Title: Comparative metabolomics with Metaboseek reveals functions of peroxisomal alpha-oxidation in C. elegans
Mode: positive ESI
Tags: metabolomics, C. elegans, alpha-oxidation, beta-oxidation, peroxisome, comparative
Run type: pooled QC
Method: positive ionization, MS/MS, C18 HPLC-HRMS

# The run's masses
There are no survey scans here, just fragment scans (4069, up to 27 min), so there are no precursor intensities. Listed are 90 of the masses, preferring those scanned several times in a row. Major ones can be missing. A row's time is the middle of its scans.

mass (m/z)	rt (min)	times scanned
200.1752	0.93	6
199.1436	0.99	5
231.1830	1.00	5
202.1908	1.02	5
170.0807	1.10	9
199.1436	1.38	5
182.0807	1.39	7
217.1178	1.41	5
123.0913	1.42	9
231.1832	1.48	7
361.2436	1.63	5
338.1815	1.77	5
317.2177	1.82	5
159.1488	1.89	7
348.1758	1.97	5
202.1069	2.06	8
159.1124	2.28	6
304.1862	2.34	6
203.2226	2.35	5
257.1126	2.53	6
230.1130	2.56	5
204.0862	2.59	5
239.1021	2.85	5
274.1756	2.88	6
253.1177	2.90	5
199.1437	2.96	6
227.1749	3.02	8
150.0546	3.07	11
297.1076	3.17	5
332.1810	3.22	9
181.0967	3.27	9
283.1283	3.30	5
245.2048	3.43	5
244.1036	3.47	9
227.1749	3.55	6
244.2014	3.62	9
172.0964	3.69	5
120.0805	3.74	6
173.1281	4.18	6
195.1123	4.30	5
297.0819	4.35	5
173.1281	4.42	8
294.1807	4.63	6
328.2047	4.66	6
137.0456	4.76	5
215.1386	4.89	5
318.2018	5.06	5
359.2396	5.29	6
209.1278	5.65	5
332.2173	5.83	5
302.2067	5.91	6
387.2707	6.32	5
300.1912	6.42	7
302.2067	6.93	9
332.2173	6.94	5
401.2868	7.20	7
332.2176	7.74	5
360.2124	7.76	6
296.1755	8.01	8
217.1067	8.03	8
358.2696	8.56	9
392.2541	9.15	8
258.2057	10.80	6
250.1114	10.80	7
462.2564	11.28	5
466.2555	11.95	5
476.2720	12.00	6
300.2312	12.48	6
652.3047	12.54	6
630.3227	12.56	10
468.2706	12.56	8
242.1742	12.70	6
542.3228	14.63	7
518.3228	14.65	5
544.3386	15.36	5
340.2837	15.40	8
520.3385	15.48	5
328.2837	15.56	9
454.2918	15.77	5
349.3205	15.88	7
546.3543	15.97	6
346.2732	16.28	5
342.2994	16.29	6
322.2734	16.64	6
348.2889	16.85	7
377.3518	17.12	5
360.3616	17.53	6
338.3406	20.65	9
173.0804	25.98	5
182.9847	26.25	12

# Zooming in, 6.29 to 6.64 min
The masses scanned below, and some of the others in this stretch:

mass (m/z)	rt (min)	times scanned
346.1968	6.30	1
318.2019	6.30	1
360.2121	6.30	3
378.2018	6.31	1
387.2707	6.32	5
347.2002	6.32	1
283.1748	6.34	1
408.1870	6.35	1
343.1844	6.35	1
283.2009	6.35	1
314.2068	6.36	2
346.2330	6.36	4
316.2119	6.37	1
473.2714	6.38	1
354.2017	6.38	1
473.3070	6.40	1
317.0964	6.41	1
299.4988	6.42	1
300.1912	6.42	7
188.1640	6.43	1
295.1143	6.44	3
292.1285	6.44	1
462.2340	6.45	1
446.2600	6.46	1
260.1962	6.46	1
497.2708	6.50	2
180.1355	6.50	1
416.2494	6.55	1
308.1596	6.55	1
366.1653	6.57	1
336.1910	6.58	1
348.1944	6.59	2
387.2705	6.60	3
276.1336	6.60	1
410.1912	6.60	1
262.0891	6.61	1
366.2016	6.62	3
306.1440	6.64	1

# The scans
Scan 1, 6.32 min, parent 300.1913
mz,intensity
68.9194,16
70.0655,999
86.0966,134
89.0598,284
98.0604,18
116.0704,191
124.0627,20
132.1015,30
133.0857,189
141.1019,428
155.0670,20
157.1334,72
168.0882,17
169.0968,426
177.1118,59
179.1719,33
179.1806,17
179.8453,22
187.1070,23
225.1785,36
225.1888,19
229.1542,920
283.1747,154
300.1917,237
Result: Likely formula C14H25N3O4 ([M+H]+, ion C14H26N3O4+). Confidence 0.96.
Assigned peaks: 300.1917 = C14H26N3O4+ precursor | 229.1542 = C11H21N2O3+ | 169.0968 = C8H13N2O2+ | 157.1334 = C8H17N2O+ | 141.1019 = C7H13N2O+ | 116.0704 = C5H10NO2+ | 86.0966 = C5H12N+ | 70.0655 = C4H8N+
Chance of each structure for C14H25N3O4 [M+H]+: Ala-Pro-Ile, CCC(C)C(NC(=O)C1CCCN1C(=O)C(C)N)C(=O)O, p=0.48 | Ala-Pro-Leu, CC(C)CC(NC(=O)C1CCCN1C(=O)C(C)N)C(=O)O, p=0.12 | none of these, p=0.40

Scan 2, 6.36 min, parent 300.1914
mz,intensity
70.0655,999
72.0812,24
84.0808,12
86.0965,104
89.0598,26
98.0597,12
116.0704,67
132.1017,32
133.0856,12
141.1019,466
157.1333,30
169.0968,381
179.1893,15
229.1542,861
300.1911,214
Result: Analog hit: diprotin A | CCC(C)C(N)C(=O)N1CCCC1C(=O)NC(C(=O)O)C(C)CC | [M+H]+ | delta -42.0470 | -C3H6. Likely C14H25N3O4, observed as [M+H]+.
Assigned peaks: 300.1911 = C14H26N3O4+ precursor | 229.1542 = C11H21N2O3+ | 169.0968 = C8H13N2O2+ | 141.1019 = C7H13N2O+ | 132.1017 = C6H14NO2+ | 116.0704 = C5H10NO2+ | 98.0597 = C5H8NO+ | 86.0965 = C5H12N+ | 84.0808 = C5H10N+ | 72.0812 = C4H10N+ | 70.0655 = C4H8N+

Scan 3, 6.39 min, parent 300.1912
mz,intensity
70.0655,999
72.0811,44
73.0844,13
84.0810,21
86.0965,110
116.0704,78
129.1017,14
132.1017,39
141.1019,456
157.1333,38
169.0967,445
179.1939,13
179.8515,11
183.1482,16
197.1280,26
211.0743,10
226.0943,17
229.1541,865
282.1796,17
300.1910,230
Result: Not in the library, but it fragments like diprotin A (CCC(C)C(N)C(=O)N1CCCC1C(=O)NC(C(=O)O)C(C)CC) offset by -42.0470 = -C3H6. So [M+H]+ of C14H25N3O4.
Assigned peaks: 300.1910 = C14H26N3O4+ precursor | 229.1541 = C11H21N2O3+ | 183.1482 = C10H19N2O+ | 169.0967 = C8H13N2O2+ | 141.1019 = C7H13N2O+ | 132.1017 = C6H14NO2+ | 129.1017 = C6H13N2O+ | 116.0704 = C5H10NO2+ | 86.0965 = C5H12N+ | 84.0810 = C5H10N+ | 72.0811 = C4H10N+ | 70.0655 = C4H8N+

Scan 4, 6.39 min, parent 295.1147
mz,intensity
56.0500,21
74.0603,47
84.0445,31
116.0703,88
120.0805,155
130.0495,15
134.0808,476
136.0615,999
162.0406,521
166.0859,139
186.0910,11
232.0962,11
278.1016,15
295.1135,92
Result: Likely formula C11H14N6O4 ([M+H]+, ion C11H15N6O4+). Confidence 0.97.
Assigned peaks: 295.1135 = C11H15N6O4+ precursor | 162.0406 = C6H4N5O+ | 136.0615 = C5H6N5+ | 134.0808 = C5H12NO3+ | 120.0805 = C8H10N+ | 116.0703 = C5H10NO2+ | 74.0603 = C3H8NO+
Chance of each structure for C11H14N6O4 [M+H]+: COC(=O)C(NC(=O)Nc1ncnc2nc[nH]c12)C(C)O (in silico), p=0.21 | none of these, p=0.79

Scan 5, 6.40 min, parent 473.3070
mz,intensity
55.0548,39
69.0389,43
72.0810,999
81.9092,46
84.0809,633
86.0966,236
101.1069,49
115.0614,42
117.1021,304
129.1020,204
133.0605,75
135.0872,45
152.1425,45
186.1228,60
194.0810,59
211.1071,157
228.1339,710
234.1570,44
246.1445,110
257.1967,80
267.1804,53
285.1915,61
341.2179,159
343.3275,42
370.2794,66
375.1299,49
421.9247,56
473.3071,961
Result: Candidate ion formulas, none certain: C21H41N6O6+, score 0.19. By mass alone: 129.1020 C6H13N2O+, 117.1021 C5H13N2O+, 86.0966 C5H12N+, 84.0809 C5H10N+, 72.0810 C4H10N+. Often a marker: 86.0966 (leucine or isoleucine immonium), 84.0809 (lysine or pipecolate immonium); isomers are possible.

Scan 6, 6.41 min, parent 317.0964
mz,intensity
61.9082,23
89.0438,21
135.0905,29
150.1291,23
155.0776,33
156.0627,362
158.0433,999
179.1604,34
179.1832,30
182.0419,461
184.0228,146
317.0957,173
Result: Elutes with scan 4, and the two masses fit one molecule, C11H14N6O4, as [M+H]+ there and [M+Na]+ here. That would make the ion C11H14N6NaO4+.
Assigned peaks: 317.0957 = C11H14N6NaO4+ precursor | 182.0419 = C6H9NNaO4+ | 158.0433 = C5H5N5Na+ | 156.0627 = C5H11NNaO3+

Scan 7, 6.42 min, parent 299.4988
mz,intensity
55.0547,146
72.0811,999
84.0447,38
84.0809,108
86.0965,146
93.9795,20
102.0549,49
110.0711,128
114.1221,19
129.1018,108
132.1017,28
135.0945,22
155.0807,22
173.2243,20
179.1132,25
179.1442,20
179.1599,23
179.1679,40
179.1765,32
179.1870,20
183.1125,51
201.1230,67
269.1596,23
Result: By mass alone: 86.0965 C5H12N+, 84.0809 C5H10N+, 72.0811 C4H10N+.

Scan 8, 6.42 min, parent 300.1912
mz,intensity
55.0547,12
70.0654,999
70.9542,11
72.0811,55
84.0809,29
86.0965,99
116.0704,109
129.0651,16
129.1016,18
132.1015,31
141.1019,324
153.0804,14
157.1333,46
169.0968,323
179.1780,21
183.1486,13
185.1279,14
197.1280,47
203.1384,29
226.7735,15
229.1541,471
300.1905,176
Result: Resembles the [M+H]+ spectrum of diprotin A (CCC(C)C(N)C(=O)N1CCCC1C(=O)NC(C(=O)O)C(C)CC, m/z 342.2387); the precursor differs by -C3H6. Formula C14H25N3O4, [M+H]+. The formula is firmer than the structure.
Assigned peaks: 300.1905 = C14H26N3O4+ precursor | 229.1541 = C11H21N2O3+ | 183.1486 = C10H19N2O+ | 169.0968 = C8H13N2O2+ | 141.1019 = C7H13N2O+ | 132.1015 = C6H14NO2+ | 129.1016 = C6H13N2O+ | 116.0704 = C5H10NO2+ | 86.0965 = C5H12N+ | 84.0809 = C5H10N+ | 72.0811 = C4H10N+ | 70.0654 = C4H8N+

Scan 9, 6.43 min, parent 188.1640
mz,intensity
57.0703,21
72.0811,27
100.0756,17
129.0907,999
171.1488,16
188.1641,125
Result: Ion formula C10H22NO2+; adduct and structure open. Confidence 0.99.
Assigned peaks: 188.1641 = C10H22NO2+ precursor | 129.0907 = C7H13O2+

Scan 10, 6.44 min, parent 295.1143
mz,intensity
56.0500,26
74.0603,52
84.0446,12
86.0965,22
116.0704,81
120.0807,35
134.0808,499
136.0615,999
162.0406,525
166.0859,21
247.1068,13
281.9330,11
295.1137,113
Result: Likely formula C11H14N6O4 ([M+H]+, ion C11H15N6O4+). Confidence 0.99.
Assigned peaks: 295.1137 = C11H15N6O4+ precursor | 162.0406 = C6H4N5O+ | 136.0615 = C5H6N5+ | 134.0808 = C5H12NO3+ | 116.0704 = C5H10NO2+ | 74.0603 = C3H8NO+
Chance of each structure for C11H14N6O4 [M+H]+: COC(=O)C(NC(=O)Nc1ncnc2nc[nH]c12)C(C)O (in silico), p=0.21 | none of these, p=0.79

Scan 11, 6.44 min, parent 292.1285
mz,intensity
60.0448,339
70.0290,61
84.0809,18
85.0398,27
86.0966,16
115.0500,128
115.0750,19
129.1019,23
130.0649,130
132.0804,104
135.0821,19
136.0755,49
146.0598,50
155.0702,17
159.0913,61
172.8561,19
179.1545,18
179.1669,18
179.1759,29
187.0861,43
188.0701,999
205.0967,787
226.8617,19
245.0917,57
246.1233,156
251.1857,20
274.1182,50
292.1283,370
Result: [M+H]+ of C14H17N3O4; probably NC(CO)C(=O)NC(Cc1c[nH]c2ccccc12)C(=O)O or a near isomer. Confidence 0.73. Likely class: Carboxylic acids and derivatives.
Assigned peaks: 292.1283 = C14H18N3O4+ precursor | 274.1182 = C14H16N3O3+ | 246.1233 = C13H16N3O2+ | 245.0917 = C13H13N2O3+ | 205.0967 = C11H13N2O2+ | 188.0701 = C11H10NO2+ | 187.0861 = C11H11N2O+ | 159.0913 = C10H11N2+ | 146.0598 = C9H8NO+ | 136.0755 = C8H10NO+ | 132.0804 = C9H10N+ | 130.0649 = C9H8N+ | 115.0500 = C4H7N2O2+ | 70.0290 = C3H4NO+ | 60.0448 = C2H6NO+

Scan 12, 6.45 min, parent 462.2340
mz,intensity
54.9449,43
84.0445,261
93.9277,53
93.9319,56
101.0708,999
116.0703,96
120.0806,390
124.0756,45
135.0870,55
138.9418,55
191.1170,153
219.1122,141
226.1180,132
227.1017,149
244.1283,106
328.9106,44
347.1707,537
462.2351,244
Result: Best ion formula, uncertain: C22H32N5O6+. Confidence 0.60.
Assigned peaks: 462.2351 = C22H32N5O6+ precursor | 347.1707 = C17H23N4O4+ | 244.1283 = C10H18N3O4+ | 227.1017 = C10H15N2O4+ | 226.1180 = C10H16N3O3+ | 219.1122 = C12H15N2O2+ | 191.1170 = C11H15N2O+ | 124.0756 = C7H10NO+ | 120.0806 = C8H10N+ | 116.0703 = C5H10NO2+ | 101.0708 = C4H9N2O+ | 84.0445 = C4H6NO+
Chance of each structure for C22H31N5O6 [M+H]+: CC(NC(=O)C(N)CCC(N)=O)C(=O)NC(Cc1ccccc1)C(=O)N1CCCC1C(=O)O, p=0.11 | CC(N)C(=O)NC(Cc1ccccc1)C(=O)NC(CCC(N)=O)C(=O)N1CCCC1C(=O)O (in silico), p=0.06 | none of these, p=0.83

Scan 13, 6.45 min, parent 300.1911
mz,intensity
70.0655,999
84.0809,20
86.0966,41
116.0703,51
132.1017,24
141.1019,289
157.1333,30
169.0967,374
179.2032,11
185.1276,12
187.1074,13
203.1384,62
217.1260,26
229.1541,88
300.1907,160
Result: Likely formula C14H25N3O4 ([M+H]+, ion C14H26N3O4+). Confidence 0.97. Likely class: Carboxylic acids and derivatives.
Assigned peaks: 300.1907 = C14H26N3O4+ precursor | 229.1541 = C11H21N2O3+ | 203.1384 = C9H19N2O3+ | 169.0967 = C8H13N2O2+ | 141.1019 = C7H13N2O+ | 116.0703 = C5H10NO2+ | 86.0966 = C5H12N+ | 70.0655 = C4H8N+
Chance of each structure for C14H25N3O4 [M+H]+: Ala-Ile-Pro, CCC(C)C(NC(=O)C(C)N)C(=O)N1CCCC1C(=O)O, p=0.20 | Ala-Leu-Pro, CC(C)CC(NC(=O)C(C)N)C(=O)N1CCCC1C(=O)O, p=0.07 | none of these, p=0.73

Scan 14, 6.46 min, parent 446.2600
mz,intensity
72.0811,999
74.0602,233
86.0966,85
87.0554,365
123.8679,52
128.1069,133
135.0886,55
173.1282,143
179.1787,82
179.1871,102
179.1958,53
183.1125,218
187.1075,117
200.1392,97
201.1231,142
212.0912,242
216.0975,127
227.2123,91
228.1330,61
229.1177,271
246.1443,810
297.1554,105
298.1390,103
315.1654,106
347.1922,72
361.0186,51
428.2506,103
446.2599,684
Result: Best ion formula, uncertain: C19H36N5O7+. Confidence 0.83.
Assigned peaks: 446.2599 = C19H36N5O7+ precursor | 428.2506 = C19H34N5O6+ | 347.1922 = C14H27N4O6+ | 315.1654 = C13H23N4O5+ | 298.1390 = C13H20N3O5+ | 297.1554 = C13H21N4O4+ | 246.1443 = C10H20N3O4+ | 229.1177 = C10H17N2O4+ | 228.1330 = C10H18N3O3+ | 227.2123 = C13H27N2O+ | 216.0975 = C8H14N3O4+ | 212.0912 = C10H14NO4+ | 201.1231 = C9H17N2O3+ | 200.1392 = C9H18N3O2+ | 187.1075 = C8H15N2O3+ | 183.1125 = C9H15N2O2+ | 179.1787 = C13H23+ | 173.1282 = C8H17N2O2+ | 128.1069 = C7H14NO+ | 87.0554 = C3H7N2O+ | 86.0966 = C5H12N+ | 74.0602 = C3H8NO+ | 72.0811 = C4H10N+

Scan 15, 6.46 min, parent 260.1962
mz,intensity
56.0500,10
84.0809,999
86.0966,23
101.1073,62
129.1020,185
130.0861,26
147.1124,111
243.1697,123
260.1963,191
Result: C12H25N3O3, seen as [M+H]+. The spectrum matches H-Lys-Leu-OH, CC(C)CC(NC(=O)C(N)CCCCN)C(=O)O (MSI level 2). Stereochemistry is not determined.
Assigned peaks: 260.1963 = C12H26N3O3+ precursor | 243.1697 = C12H23N2O3+ | 147.1124 = C6H15N2O2+ | 130.0861 = C6H12NO2+ | 129.1020 = C6H13N2O+ | 101.1073 = C5H13N2+ | 86.0966 = C5H12N+ | 84.0809 = C5H10N+ | 56.0500 = C3H6N+

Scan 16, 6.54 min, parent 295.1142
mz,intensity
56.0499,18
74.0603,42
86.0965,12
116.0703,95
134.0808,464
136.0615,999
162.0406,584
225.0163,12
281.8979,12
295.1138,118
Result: Likely formula C11H14N6O4 ([M+H]+, ion C11H15N6O4+). Confidence 0.99.
Assigned peaks: 295.1138 = C11H15N6O4+ precursor | 162.0406 = C6H4N5O+ | 136.0615 = C5H6N5+ | 134.0808 = C5H12NO3+ | 116.0703 = C5H10NO2+ | 74.0603 = C3H8NO+
Chance of each structure for C11H14N6O4 [M+H]+: COC(=O)C(NC(=O)Nc1ncnc2nc[nH]c12)C(C)O (in silico), p=0.21 | none of these, p=0.79

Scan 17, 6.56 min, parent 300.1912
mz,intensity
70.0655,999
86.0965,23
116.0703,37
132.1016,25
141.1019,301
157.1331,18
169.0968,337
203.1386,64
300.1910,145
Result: Likely formula C14H25N3O4 ([M+H]+, ion C14H26N3O4+). Confidence 0.96.
Assigned peaks: 300.1910 = C14H26N3O4+ precursor | 203.1386 = C9H19N2O3+ | 169.0968 = C8H13N2O2+ | 141.1019 = C7H13N2O+ | 70.0655 = C4H8N+
Chance of each structure for C14H25N3O4 [M+H]+: Ala-Ile-Pro, CCC(C)C(NC(=O)C(C)N)C(=O)N1CCCC1C(=O)O, p=0.20 | Ala-Leu-Pro, CC(C)CC(NC(=O)C(C)N)C(=O)N1CCCC1C(=O)O, p=0.07 | none of these, p=0.73

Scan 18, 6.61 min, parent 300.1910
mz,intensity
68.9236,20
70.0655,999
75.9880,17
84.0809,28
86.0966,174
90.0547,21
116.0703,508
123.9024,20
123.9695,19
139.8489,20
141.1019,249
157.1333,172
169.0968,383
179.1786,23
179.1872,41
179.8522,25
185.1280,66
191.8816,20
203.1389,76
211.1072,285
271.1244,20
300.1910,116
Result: Likely formula C14H25N3O4 ([M+H]+, ion C14H26N3O4+). Confidence 0.97. Likely class: Carboxylic acids and derivatives.
Assigned peaks: 300.1910 = C14H26N3O4+ precursor | 211.1072 = C10H15N2O3+ | 203.1389 = C9H19N2O3+ | 185.1280 = C9H17N2O2+ | 169.0968 = C8H13N2O2+ | 157.1333 = C8H17N2O+ | 141.1019 = C7H13N2O+ | 116.0703 = C5H10NO2+ | 86.0966 = C5H12N+ | 70.0655 = C4H8N+
Chance of each structure for C14H25N3O4 [M+H]+: Ala-Ile-Pro, CCC(C)C(NC(=O)C(C)N)C(=O)N1CCCC1C(=O)O, p=0.20 | Ala-Leu-Pro, CC(C)CC(NC(=O)C(C)N)C(=O)N1CCCC1C(=O)O, p=0.07 | none of these, p=0.73

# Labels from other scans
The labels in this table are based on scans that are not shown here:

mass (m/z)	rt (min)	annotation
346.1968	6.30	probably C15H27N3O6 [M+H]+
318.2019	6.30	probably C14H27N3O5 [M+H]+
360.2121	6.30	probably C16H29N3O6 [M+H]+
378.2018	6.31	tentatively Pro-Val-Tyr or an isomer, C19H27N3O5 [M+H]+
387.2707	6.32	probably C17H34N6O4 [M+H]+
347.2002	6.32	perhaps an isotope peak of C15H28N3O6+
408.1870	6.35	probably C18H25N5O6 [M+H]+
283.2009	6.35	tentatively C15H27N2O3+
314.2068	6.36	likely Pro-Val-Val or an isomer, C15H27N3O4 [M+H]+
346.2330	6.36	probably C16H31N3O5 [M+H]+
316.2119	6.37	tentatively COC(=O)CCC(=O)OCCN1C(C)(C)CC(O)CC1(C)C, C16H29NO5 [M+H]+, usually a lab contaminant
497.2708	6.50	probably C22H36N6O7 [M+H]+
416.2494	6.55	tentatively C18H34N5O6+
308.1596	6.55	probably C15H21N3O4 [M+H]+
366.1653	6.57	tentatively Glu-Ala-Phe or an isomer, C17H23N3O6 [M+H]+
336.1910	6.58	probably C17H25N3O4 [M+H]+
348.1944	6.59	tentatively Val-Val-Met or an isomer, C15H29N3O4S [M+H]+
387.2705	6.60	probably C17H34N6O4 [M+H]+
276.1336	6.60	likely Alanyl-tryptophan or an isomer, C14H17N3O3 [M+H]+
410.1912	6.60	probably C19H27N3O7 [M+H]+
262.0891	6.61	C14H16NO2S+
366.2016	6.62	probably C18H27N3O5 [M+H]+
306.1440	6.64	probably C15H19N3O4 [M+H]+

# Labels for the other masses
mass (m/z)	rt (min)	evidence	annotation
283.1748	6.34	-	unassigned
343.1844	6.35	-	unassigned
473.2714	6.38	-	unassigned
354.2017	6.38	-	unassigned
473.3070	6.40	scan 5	unassigned
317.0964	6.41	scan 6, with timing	probably [M+Na]+ of the molecule that gives 295.1143 (C11H14N6O4)
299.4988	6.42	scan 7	unassigned
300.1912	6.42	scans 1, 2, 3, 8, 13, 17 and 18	probably C14H25N3O4 [M+H]+
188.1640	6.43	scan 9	C10H22NO2+
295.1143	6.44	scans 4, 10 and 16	probably C11H14N6O4 [M+H]+
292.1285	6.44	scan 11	likely NC(CO)C(=O)NC(Cc1c[nH]c2ccccc12)C(=O)O or an isomer, C14H17N3O4 [M+H]+
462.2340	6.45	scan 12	tentatively C22H32N5O6+
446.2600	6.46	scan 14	tentatively C19H36N5O7+
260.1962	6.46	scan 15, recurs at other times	putatively H-Lys-Leu-OH or an isomer, C12H25N3O3 [M+H]+ (perhaps background, or a peak's tail)
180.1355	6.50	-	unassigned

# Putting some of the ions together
- At 6.44 min, 2 masses probably come from one molecule, C11H14N6O4: 295.1143 [M+H]+ and 317.0964 [M+Na]+.